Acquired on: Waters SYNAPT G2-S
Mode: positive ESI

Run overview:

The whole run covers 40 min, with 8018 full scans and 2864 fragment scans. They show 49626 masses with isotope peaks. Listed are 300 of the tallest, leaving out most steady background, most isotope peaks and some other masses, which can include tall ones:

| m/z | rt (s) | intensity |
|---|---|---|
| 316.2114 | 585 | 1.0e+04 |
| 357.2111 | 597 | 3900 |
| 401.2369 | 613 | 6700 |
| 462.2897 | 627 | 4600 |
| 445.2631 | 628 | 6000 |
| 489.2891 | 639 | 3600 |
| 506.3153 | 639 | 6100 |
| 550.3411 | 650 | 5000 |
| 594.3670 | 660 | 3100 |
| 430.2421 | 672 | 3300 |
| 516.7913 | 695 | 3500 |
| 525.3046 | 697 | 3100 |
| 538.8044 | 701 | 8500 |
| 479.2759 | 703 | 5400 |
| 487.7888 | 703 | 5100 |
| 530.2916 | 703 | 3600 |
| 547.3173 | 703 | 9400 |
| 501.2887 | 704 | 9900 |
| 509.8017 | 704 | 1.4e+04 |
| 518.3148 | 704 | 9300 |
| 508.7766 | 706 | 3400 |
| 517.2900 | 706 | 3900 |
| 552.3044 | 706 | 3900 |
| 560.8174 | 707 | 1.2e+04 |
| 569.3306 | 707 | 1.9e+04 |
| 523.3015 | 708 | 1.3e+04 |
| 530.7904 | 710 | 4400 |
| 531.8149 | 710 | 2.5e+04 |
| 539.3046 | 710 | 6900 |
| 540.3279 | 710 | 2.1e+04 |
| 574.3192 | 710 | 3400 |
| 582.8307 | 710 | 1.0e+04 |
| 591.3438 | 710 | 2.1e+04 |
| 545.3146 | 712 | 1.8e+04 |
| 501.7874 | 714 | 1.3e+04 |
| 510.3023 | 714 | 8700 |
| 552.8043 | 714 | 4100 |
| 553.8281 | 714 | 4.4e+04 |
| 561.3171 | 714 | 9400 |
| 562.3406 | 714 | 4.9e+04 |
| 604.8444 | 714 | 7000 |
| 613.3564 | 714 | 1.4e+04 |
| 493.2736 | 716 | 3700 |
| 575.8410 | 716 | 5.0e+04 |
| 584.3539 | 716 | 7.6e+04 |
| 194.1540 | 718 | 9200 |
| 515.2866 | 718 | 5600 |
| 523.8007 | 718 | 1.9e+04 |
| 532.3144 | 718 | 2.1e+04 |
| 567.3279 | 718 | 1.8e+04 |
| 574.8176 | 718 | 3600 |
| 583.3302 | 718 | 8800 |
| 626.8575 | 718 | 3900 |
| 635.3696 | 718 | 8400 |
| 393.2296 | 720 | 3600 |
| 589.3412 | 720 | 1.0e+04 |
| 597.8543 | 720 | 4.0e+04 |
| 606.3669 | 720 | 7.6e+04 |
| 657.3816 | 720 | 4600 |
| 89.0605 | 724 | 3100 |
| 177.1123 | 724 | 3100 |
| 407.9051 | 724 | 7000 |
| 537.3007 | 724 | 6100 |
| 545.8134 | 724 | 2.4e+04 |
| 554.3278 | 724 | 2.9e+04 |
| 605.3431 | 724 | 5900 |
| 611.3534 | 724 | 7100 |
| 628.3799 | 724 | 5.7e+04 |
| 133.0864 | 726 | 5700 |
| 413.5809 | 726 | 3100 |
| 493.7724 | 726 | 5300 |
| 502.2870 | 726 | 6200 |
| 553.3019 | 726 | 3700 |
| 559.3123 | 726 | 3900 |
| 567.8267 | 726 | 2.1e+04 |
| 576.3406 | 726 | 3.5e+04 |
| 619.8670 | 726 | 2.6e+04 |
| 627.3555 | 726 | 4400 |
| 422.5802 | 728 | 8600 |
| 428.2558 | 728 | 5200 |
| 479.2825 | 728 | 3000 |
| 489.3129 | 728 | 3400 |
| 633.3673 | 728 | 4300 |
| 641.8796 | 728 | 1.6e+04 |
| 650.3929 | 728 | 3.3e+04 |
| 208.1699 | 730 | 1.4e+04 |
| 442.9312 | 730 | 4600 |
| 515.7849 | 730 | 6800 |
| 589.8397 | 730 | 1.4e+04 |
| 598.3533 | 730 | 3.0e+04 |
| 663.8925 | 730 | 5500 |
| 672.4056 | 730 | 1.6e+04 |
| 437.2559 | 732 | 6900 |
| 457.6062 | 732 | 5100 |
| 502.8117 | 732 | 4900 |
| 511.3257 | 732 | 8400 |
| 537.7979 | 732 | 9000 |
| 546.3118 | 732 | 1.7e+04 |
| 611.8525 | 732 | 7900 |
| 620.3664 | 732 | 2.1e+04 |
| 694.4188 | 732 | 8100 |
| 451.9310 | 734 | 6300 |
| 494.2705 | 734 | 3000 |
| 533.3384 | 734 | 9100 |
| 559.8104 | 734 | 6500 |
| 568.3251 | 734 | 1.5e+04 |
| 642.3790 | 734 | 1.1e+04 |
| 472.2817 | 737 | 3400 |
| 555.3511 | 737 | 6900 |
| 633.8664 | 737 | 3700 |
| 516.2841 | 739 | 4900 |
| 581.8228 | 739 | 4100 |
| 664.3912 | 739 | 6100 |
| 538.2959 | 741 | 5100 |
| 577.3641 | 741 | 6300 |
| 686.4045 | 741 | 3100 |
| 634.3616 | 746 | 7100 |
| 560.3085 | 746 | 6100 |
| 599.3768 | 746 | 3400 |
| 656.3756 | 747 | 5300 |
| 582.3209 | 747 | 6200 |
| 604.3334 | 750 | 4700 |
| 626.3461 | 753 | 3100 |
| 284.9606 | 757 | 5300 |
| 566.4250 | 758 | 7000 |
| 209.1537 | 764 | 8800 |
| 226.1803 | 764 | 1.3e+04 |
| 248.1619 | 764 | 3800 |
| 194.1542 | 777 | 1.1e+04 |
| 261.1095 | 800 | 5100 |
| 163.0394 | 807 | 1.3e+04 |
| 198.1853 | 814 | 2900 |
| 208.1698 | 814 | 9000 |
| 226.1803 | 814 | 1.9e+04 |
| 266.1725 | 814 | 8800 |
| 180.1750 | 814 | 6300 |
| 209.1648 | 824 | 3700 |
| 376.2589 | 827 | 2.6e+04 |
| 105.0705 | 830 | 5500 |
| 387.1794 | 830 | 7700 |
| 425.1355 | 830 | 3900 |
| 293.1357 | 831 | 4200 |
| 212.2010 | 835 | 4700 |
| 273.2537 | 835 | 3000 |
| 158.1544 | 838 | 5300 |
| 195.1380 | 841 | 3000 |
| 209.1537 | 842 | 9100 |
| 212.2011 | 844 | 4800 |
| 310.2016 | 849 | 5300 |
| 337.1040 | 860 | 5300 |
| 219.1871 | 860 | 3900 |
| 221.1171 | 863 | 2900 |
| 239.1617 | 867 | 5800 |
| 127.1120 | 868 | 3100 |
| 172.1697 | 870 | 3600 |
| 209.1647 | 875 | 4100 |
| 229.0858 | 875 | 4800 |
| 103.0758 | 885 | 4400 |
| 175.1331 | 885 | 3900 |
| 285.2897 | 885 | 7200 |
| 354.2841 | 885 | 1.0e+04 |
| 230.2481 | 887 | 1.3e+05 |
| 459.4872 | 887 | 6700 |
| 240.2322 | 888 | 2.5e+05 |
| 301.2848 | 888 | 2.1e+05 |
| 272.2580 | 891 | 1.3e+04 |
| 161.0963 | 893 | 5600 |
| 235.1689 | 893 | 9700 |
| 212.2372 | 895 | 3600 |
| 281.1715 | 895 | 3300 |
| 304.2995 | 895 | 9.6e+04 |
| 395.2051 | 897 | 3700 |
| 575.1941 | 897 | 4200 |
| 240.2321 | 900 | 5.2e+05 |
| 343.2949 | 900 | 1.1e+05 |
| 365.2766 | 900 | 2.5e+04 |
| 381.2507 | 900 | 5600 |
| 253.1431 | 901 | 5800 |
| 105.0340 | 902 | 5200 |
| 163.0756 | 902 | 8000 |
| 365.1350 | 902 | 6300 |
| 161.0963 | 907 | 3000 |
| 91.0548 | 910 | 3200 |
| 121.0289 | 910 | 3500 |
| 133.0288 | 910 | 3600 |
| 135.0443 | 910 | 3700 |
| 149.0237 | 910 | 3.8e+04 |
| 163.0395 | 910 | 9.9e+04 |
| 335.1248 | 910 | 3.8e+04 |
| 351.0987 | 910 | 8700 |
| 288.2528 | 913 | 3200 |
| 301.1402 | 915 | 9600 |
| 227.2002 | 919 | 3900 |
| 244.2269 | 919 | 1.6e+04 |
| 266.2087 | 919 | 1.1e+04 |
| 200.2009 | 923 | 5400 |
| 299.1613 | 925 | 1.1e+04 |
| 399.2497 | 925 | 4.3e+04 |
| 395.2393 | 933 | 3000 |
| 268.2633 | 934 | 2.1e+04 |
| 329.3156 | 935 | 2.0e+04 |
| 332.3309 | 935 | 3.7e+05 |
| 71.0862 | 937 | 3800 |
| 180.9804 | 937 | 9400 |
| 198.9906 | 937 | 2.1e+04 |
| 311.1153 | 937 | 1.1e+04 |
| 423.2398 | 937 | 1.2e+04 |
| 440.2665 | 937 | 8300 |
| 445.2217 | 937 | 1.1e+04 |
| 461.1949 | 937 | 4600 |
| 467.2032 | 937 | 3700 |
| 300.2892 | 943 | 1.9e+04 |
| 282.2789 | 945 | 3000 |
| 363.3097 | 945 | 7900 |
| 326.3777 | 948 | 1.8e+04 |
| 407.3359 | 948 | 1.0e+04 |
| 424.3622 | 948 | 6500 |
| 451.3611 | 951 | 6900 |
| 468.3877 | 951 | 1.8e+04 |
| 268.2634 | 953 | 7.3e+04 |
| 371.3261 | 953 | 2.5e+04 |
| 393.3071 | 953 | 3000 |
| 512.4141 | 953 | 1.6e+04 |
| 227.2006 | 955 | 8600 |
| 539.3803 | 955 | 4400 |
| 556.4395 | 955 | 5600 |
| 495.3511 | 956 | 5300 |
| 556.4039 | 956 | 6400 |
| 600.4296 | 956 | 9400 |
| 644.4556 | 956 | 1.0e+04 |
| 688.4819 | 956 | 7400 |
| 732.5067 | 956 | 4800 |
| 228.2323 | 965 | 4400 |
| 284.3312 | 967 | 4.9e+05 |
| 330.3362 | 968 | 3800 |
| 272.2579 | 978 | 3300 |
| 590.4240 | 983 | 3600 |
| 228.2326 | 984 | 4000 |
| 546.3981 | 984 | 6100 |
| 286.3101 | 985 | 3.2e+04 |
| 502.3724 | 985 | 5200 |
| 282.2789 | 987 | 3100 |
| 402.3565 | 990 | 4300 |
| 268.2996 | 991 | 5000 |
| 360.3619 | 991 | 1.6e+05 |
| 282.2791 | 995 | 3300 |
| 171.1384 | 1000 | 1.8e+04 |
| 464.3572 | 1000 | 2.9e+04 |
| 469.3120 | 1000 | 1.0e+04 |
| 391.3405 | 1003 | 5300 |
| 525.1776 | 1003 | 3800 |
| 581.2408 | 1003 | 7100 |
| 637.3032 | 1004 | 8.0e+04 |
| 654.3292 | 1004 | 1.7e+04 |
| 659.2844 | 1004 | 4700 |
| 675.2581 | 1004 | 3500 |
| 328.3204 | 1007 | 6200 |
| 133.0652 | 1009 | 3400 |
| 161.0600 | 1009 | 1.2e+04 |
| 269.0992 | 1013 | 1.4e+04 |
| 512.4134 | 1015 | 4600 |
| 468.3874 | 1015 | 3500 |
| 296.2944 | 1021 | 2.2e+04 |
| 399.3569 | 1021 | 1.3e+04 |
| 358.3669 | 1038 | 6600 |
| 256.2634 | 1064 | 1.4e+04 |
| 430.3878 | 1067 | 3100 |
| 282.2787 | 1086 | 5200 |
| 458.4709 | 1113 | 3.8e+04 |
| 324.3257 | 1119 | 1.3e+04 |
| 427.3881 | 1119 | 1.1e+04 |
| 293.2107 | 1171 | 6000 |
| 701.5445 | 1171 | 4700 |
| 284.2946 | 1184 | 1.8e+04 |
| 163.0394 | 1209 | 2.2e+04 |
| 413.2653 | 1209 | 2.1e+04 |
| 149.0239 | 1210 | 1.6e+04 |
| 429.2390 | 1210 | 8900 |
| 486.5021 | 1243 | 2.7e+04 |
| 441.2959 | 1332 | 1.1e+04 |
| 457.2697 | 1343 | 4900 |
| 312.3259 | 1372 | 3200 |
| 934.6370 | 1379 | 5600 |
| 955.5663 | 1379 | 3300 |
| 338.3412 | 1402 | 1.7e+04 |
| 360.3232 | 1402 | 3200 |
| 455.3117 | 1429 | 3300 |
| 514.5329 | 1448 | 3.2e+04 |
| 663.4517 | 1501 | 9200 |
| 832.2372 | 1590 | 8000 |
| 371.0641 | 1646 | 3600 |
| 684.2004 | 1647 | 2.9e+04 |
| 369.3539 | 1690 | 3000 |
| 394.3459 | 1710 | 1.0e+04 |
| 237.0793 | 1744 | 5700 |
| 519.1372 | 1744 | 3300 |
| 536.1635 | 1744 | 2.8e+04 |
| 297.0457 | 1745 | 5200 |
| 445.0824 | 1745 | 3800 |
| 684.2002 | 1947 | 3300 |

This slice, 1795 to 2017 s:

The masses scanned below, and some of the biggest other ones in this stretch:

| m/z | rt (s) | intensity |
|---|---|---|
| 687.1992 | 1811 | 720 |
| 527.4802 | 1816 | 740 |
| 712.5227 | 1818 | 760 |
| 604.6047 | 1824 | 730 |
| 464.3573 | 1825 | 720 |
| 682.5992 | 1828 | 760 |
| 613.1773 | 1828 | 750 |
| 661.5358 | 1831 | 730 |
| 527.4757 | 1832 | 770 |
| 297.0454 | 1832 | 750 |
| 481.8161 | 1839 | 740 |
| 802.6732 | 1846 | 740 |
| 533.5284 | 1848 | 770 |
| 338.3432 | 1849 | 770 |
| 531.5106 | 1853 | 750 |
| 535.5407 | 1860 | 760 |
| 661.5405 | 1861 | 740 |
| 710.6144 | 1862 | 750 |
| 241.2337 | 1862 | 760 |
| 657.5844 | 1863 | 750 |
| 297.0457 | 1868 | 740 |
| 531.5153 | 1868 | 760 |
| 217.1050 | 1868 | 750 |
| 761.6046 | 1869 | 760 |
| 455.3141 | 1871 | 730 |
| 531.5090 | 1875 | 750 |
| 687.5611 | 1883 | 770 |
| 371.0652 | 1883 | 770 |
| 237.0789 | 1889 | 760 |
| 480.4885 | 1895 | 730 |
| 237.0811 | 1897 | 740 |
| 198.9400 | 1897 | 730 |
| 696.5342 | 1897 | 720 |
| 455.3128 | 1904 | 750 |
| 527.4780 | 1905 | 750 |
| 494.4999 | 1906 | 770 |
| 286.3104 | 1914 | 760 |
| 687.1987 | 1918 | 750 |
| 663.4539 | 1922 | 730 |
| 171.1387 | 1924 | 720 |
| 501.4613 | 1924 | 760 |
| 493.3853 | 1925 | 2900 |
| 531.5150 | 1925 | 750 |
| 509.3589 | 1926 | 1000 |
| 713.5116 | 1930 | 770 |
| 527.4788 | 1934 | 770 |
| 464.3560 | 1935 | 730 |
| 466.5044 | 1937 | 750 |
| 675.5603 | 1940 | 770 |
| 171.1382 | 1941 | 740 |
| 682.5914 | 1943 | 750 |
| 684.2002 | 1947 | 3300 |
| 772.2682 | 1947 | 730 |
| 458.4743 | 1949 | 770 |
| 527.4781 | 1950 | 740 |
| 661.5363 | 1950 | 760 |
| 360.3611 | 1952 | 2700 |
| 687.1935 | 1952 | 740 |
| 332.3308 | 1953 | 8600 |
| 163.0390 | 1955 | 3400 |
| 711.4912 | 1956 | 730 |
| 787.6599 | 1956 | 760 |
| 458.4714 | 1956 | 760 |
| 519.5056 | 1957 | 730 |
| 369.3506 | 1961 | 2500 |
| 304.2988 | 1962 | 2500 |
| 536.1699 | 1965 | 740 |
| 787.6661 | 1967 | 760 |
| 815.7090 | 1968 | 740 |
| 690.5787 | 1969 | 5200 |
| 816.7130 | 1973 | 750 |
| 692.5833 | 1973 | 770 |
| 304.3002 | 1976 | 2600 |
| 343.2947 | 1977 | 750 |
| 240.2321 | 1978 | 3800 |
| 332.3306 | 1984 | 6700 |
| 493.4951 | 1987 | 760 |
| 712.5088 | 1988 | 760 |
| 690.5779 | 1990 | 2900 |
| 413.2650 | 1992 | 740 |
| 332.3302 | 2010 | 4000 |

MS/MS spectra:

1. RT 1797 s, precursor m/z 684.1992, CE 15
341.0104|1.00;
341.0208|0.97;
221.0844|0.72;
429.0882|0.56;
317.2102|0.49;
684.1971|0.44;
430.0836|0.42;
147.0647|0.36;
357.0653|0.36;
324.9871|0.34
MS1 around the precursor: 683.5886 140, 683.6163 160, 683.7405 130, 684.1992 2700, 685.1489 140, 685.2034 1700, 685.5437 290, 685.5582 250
No formula scored well. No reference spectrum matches.

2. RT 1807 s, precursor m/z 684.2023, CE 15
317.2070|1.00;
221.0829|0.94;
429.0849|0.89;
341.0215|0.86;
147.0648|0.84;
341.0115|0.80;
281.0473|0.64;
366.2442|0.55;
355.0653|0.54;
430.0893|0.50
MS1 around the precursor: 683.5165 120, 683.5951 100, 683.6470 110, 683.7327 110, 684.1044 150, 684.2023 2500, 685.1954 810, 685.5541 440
Reads as siloxane background ion. This scan alone may not settle the call.

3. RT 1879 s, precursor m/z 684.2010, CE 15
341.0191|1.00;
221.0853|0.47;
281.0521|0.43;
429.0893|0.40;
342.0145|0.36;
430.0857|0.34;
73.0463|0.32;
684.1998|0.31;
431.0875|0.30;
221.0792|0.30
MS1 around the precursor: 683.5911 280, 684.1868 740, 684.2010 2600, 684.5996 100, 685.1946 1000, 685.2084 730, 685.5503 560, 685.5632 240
Reads as siloxane background ion. This scan alone may not settle the call.

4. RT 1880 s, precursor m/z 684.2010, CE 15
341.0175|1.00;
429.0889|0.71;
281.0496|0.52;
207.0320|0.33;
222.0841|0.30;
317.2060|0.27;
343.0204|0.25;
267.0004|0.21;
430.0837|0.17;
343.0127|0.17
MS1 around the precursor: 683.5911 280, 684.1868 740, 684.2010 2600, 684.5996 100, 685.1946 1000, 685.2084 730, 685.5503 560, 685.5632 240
Reads as siloxane background ion. This scan alone may not settle the call.

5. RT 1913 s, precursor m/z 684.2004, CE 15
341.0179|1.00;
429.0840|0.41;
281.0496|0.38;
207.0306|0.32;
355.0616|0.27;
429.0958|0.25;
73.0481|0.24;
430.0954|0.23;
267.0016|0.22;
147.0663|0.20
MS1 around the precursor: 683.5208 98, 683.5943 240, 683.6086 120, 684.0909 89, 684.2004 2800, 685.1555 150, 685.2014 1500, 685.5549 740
Reads as siloxane background ion. This scan alone may not settle the call.

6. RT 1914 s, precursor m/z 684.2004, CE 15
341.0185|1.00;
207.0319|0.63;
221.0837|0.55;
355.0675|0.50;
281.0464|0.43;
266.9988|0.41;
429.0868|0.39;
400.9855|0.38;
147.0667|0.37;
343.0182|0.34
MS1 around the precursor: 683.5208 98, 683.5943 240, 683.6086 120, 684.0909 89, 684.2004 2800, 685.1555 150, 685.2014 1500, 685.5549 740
Reads as siloxane background ion.

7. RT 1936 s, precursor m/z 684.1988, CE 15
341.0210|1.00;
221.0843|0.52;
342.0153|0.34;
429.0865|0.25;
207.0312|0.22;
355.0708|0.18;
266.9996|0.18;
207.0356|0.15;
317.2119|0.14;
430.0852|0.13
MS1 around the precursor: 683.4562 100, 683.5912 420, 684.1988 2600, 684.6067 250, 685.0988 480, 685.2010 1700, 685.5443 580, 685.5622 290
Reads as siloxane background ion.

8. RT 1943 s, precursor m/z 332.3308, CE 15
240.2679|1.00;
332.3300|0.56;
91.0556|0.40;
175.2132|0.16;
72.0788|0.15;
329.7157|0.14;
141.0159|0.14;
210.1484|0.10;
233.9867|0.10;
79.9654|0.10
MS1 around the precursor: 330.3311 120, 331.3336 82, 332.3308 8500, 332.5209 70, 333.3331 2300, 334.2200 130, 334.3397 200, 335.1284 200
[M]+ of C23H42N; a weak lead is Benzyl-dimethyl-tetradecylammonium, CCCCCCCCCCCCCC[N+](C)(C)Cc1ccccc1 or something close to it. Likely class: Benzene and substituted derivatives.
Assigned peaks: m/z 72.0788 C4H10N+; m/z 91.0556 C7H7+; m/z 240.2679 C16H34N+ (loss of C7H8); m/z 332.3300 C23H42N+ precursor

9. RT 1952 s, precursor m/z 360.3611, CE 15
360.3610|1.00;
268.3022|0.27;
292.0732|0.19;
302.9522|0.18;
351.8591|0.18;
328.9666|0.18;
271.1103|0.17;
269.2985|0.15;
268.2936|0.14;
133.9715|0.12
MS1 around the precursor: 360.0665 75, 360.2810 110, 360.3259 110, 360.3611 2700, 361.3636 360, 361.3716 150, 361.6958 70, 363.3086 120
Ion formula probably C25H46N+.

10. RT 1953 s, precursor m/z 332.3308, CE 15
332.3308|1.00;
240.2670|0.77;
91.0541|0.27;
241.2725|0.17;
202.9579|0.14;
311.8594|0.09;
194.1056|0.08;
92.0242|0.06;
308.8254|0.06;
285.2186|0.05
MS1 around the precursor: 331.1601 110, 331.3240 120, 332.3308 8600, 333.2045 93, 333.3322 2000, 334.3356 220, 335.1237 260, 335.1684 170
[M]+ of C23H42N; a weak lead is Benzyl-dimethyl-tetradecylammonium, CCCCCCCCCCCCCC[N+](C)(C)Cc1ccccc1 or something close to it. Likely class: Benzene and substituted derivatives.
Assigned peaks: m/z 91.0541 C7H7+; m/z 240.2670 C16H34N+ (loss of C7H8); m/z 332.3308 C23H42N+ precursor

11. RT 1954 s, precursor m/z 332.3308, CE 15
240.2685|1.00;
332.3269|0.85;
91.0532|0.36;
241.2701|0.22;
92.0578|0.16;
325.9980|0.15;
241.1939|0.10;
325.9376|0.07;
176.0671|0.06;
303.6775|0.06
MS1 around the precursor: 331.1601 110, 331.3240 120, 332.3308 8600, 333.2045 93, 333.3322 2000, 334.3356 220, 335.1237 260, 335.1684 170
[M]+ of C23H42N; a weak lead is Benzyl-dimethyl-tetradecylammonium, CCCCCCCCCCCCCC[N+](C)(C)Cc1ccccc1 or something close to it. Likely class: Benzene and substituted derivatives. This scan alone may not settle the call.
Assigned peaks: m/z 91.0532 C7H7+; m/z 240.2685 C16H34N+ (loss of C7H8); m/z 332.3269 C23H42N+ precursor

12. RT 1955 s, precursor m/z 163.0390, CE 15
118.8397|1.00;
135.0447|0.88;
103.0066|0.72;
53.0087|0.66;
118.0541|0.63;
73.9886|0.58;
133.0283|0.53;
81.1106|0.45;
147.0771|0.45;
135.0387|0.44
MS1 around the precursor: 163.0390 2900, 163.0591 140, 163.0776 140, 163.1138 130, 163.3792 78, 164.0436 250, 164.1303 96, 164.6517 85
Ion formula probably C9H7O3+. The call may need more than this one scan. Much of the strong signal is not assigned to this ion.

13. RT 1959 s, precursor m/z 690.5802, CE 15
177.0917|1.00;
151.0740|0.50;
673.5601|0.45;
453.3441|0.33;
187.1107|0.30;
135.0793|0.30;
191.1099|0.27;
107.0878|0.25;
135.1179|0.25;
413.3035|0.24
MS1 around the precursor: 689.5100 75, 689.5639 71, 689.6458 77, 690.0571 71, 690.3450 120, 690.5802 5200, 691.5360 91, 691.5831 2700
By mass alone: 135.1179 C10H15+. No formula scored well. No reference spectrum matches.

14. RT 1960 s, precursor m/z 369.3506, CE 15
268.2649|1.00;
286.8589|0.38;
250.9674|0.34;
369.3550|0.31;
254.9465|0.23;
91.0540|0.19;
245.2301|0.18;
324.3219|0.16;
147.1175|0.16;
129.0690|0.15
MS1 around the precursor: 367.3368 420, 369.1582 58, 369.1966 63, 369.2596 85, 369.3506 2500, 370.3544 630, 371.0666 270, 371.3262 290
Ion formula probably C27H45+. The call may need more than this one scan. Much of the strong signal is not assigned to this ion.

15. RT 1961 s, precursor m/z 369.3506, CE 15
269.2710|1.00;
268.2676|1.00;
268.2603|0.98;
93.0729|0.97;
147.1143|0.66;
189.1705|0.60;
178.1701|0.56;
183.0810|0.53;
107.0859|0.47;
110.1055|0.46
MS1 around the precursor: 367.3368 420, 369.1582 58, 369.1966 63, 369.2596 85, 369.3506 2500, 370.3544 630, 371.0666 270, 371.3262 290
Ion formula probably C27H45+. The call may need more than this one scan. Much of the strong signal is not assigned to this ion.

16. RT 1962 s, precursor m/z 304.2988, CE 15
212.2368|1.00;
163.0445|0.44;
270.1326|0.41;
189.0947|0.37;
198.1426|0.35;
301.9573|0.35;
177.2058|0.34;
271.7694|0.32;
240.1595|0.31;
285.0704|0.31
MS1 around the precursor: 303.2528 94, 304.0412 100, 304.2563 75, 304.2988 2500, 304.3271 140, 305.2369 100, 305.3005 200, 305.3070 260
[M]+ of C21H38N; a weak lead is Benzododecinium, CCCCCCCCCCCC[N+](C)(C)Cc1ccccc1 or something close to it. Much of the strong signal is not assigned to this ion.

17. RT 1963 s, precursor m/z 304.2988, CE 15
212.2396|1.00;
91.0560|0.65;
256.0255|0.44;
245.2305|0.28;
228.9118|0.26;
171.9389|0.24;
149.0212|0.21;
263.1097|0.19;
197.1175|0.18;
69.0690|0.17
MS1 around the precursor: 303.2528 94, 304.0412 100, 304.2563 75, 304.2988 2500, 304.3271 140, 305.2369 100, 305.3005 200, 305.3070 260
Ion formula C21H38N+; adduct and structure open. Much of the strong signal is not assigned to this ion.

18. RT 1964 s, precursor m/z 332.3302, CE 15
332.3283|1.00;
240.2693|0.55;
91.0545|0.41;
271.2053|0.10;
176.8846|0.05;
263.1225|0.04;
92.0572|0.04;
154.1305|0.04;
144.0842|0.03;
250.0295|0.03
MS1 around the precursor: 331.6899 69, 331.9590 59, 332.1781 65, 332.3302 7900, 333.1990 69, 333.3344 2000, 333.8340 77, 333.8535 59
[M]+ of C23H42N; a weak lead is Benzyl-dimethyl-tetradecylammonium, CCCCCCCCCCCCCC[N+](C)(C)Cc1ccccc1 or something close to it. This scan alone may not settle the call.
Assigned peaks: m/z 91.0545 C7H7+; m/z 240.2693 C16H34N+ (loss of C7H8); m/z 332.3283 C23H42N+ precursor

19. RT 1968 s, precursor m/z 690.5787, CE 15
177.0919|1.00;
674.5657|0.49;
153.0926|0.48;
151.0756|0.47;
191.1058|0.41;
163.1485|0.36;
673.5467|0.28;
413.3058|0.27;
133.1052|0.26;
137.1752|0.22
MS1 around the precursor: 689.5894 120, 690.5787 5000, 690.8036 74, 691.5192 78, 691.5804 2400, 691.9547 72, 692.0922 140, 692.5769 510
Neutral losses: NH3 to 673.5467. By mass alone: 163.1485 C12H19+. No formula scored well. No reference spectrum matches.

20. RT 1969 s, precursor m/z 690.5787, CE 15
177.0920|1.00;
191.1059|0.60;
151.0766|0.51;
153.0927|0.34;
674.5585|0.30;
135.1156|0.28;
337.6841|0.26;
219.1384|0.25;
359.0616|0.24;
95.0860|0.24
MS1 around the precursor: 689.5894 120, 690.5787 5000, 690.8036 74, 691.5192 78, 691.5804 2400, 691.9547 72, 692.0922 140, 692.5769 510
By mass alone: 95.0860 C7H11+. No formula scored well. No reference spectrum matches.

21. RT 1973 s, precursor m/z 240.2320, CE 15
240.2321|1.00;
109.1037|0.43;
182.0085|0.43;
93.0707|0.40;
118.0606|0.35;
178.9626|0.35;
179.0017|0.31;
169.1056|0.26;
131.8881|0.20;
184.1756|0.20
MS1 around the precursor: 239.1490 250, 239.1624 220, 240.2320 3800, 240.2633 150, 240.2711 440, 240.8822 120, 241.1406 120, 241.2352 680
Ion formula probably C15H30NO+. The call may need more than this one scan. Much of the strong signal is not assigned to this ion.

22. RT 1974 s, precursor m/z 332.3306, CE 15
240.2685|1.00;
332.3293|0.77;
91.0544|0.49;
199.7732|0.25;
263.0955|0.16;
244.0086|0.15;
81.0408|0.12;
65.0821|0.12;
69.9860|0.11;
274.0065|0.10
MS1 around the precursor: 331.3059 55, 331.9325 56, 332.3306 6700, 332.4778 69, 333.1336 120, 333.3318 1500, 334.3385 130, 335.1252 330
[M]+ of C23H42N; a weak lead is Benzyl-dimethyl-tetradecylammonium, CCCCCCCCCCCCCC[N+](C)(C)Cc1ccccc1 or something close to it. Likely class: Benzene and substituted derivatives.
Assigned peaks: m/z 91.0544 C7H7+; m/z 240.2685 C16H34N+ (loss of C7H8); m/z 332.3293 C23H42N+ precursor

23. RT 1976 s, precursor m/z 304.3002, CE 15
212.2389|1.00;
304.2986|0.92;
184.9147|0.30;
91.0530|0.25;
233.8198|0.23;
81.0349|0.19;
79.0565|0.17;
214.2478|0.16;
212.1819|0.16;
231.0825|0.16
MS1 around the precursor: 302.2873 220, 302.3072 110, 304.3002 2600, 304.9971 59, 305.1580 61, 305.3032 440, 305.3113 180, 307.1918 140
Benzododecinium, CCCCCCCCCCCC[N+](C)(C)Cc1ccccc1 or a close isomer (C21H38N, [M]+). Much of the strong signal is not assigned to this ion.

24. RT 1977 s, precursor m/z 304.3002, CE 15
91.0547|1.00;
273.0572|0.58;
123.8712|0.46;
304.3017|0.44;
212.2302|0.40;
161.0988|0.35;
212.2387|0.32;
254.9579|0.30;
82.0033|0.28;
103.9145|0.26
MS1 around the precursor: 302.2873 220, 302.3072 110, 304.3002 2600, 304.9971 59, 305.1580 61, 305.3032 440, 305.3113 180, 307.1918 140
Ion formula C21H38N+; adduct and structure open.

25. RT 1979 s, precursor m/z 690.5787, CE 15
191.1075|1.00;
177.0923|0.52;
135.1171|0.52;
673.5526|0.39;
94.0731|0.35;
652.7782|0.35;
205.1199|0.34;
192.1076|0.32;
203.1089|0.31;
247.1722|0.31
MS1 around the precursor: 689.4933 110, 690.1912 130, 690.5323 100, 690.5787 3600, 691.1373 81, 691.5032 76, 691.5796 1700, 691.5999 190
Neutral losses: NH3 to 673.5526. By mass alone: 135.1171 C10H15+. No formula scored well. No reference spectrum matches.

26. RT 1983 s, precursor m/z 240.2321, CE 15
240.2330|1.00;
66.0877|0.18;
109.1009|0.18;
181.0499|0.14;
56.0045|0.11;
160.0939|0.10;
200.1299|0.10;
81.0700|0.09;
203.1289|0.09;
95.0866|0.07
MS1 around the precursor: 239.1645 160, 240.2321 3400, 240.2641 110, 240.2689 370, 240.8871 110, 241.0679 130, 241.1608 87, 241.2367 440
Ion formula probably C15H30NO+. The call may need more than this one scan.

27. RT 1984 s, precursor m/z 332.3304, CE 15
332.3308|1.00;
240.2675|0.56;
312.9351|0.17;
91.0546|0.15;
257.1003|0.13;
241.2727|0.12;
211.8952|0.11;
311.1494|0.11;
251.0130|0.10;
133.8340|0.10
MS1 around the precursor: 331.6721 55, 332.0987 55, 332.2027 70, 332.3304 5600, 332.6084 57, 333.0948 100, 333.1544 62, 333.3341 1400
[M]+ of C23H42N; a weak lead is Benzyl-dimethyl-tetradecylammonium, CCCCCCCCCCCCCC[N+](C)(C)Cc1ccccc1 or something close to it.

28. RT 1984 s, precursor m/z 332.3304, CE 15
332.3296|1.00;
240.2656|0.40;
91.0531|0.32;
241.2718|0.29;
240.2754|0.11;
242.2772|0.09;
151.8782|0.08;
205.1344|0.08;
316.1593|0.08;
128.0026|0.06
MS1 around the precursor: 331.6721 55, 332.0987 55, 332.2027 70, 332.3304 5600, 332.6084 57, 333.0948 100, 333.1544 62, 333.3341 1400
Ion formula probably C23H42N+. This scan alone may not settle the call.

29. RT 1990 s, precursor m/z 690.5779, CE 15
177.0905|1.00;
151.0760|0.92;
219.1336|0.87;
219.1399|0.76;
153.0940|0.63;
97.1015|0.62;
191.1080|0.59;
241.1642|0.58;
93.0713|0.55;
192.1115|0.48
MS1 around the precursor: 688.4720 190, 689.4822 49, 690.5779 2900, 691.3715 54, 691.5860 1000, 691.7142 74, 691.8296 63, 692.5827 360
By mass alone: 97.1015 C7H13+, 93.0713 C7H9+. No formula scored well. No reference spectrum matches.

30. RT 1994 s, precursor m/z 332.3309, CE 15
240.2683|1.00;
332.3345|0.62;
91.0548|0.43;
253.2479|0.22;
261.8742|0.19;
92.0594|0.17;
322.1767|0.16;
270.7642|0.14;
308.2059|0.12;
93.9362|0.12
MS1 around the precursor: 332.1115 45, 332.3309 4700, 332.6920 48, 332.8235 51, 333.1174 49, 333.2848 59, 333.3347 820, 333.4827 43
[M]+ of C23H42N; a weak lead is Benzyl-dimethyl-tetradecylammonium, CCCCCCCCCCCCCC[N+](C)(C)Cc1ccccc1 or something close to it.

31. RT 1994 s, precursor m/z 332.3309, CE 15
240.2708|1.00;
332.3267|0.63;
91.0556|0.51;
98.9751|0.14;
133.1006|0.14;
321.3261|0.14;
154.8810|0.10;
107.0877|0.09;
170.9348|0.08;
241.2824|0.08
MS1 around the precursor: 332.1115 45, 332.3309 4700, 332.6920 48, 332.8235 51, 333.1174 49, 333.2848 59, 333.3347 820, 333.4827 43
Ion formula C23H42N+; adduct and structure open.

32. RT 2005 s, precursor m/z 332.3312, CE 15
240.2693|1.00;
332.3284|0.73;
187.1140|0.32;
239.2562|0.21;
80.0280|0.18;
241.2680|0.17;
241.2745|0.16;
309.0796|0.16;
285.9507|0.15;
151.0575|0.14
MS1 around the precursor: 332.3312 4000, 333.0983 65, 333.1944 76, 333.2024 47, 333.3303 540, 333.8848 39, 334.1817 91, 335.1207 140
[M]+ of C23H42N; a weak lead is Benzyl-dimethyl-tetradecylammonium, CCCCCCCCCCCCCC[N+](C)(C)Cc1ccccc1 or something close to it. Much of the strong signal is not assigned to this ion.

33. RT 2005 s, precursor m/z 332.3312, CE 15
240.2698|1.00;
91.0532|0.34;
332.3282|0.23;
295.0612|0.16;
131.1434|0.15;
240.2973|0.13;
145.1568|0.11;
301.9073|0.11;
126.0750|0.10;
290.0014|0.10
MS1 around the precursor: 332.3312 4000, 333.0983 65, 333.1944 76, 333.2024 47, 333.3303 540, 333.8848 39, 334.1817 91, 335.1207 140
[M]+ of C23H42N; a weak lead is Benzyl-dimethyl-tetradecylammonium, CCCCCCCCCCCCCC[N+](C)(C)Cc1ccccc1 or something close to it. This scan alone may not settle the call.
Assigned peaks: m/z 91.0532 C7H7+; m/z 240.2698 C16H34N+ (loss of C7H8); m/z 332.3282 C23H42N+ precursor

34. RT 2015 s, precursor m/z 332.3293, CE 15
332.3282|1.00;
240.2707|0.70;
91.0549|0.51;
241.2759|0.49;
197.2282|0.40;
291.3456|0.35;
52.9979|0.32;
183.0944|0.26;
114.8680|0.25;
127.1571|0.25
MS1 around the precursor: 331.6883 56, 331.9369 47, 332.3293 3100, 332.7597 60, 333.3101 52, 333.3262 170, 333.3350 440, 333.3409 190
Ion formula probably C23H42N+. Much of the strong signal is not assigned to this ion.

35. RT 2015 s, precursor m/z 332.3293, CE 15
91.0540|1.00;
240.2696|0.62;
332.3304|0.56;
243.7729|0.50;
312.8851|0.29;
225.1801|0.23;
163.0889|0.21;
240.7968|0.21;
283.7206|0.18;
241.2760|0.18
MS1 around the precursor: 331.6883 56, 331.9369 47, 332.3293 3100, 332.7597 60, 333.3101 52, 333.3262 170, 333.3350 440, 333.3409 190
[M]+ of C23H42N; a weak lead is Benzyl-dimethyl-tetradecylammonium, CCCCCCCCCCCCCC[N+](C)(C)Cc1ccccc1 or something close to it. Much of the strong signal is not assigned to this ion.

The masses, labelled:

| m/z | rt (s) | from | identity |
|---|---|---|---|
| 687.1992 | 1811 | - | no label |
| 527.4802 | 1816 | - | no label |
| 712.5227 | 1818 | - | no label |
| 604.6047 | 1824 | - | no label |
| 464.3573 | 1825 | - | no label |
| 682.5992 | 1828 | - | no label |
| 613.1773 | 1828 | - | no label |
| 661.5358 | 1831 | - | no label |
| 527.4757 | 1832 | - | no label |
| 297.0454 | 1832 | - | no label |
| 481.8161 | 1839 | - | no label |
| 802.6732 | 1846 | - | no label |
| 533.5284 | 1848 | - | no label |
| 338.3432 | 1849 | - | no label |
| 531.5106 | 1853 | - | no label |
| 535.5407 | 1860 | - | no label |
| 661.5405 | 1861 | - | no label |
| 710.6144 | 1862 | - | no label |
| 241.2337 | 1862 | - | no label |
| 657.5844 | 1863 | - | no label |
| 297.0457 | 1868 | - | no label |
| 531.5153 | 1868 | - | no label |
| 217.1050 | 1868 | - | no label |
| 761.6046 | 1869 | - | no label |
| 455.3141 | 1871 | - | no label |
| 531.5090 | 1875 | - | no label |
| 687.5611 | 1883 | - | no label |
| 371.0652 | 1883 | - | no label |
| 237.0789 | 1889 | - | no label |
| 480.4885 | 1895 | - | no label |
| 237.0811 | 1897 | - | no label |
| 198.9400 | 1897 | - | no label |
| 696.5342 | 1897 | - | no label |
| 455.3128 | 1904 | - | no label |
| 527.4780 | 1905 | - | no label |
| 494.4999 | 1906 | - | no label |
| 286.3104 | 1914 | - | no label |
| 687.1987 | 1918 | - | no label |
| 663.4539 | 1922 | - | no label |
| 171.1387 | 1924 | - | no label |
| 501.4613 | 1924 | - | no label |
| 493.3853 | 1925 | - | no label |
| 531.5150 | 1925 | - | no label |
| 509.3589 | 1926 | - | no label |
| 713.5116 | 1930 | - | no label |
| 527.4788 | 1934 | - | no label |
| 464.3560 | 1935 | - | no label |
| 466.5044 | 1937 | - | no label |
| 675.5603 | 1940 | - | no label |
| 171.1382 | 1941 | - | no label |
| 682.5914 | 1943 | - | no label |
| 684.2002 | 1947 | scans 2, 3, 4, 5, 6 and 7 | probably a siloxane background ion |
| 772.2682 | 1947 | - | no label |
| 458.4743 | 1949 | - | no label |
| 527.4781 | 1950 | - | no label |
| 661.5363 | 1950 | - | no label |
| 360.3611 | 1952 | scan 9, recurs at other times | tentatively C25H46N+ (perhaps background, or a peak's tail) |
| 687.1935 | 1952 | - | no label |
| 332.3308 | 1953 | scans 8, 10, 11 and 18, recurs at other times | tentatively Benzyl-dimethyl-tetradecylammonium or an isomer, C23H42N [M]+, usually a lab contaminant (perhaps background, or a peak's tail) |
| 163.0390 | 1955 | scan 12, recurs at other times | tentatively C9H7O3+ (the spectrum may be mixed) (perhaps background, or a peak's tail) |
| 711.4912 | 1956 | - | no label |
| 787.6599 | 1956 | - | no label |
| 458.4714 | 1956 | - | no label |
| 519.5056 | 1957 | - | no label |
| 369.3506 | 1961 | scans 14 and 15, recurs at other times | tentatively C27H45+ (the spectrum may be mixed) (perhaps background, or a peak's tail) |
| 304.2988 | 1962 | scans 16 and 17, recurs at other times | tentatively Benzododecinium or an isomer, C21H38N [M]+ (the spectrum may be mixed), usually a lab contaminant (perhaps background, or a peak's tail) |
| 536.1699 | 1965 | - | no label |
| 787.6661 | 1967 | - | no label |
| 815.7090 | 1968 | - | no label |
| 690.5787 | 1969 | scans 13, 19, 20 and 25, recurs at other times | no label (perhaps background, or a peak's tail) |
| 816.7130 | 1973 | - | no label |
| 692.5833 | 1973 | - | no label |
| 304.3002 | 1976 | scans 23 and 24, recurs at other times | likely Benzododecinium or an isomer, C21H38N [M]+ (the spectrum may be mixed), usually a lab contaminant (perhaps background, or a peak's tail) |
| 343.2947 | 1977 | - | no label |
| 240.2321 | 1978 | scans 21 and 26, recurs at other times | tentatively C15H30NO+ (the spectrum may be mixed) (perhaps background, or a peak's tail) |
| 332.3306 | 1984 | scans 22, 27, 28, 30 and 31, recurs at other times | tentatively Benzyl-dimethyl-tetradecylammonium or an isomer, C23H42N [M]+, usually a lab contaminant (perhaps background, or a peak's tail) |
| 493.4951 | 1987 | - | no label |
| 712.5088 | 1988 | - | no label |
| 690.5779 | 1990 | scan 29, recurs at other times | no label (perhaps background, or a peak's tail) |
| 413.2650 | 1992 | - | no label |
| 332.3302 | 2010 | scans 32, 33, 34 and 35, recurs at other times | tentatively Benzyl-dimethyl-tetradecylammonium or an isomer, C23H42N [M]+ (the spectrum may be mixed), usually a lab contaminant (perhaps background, or a peak's tail) |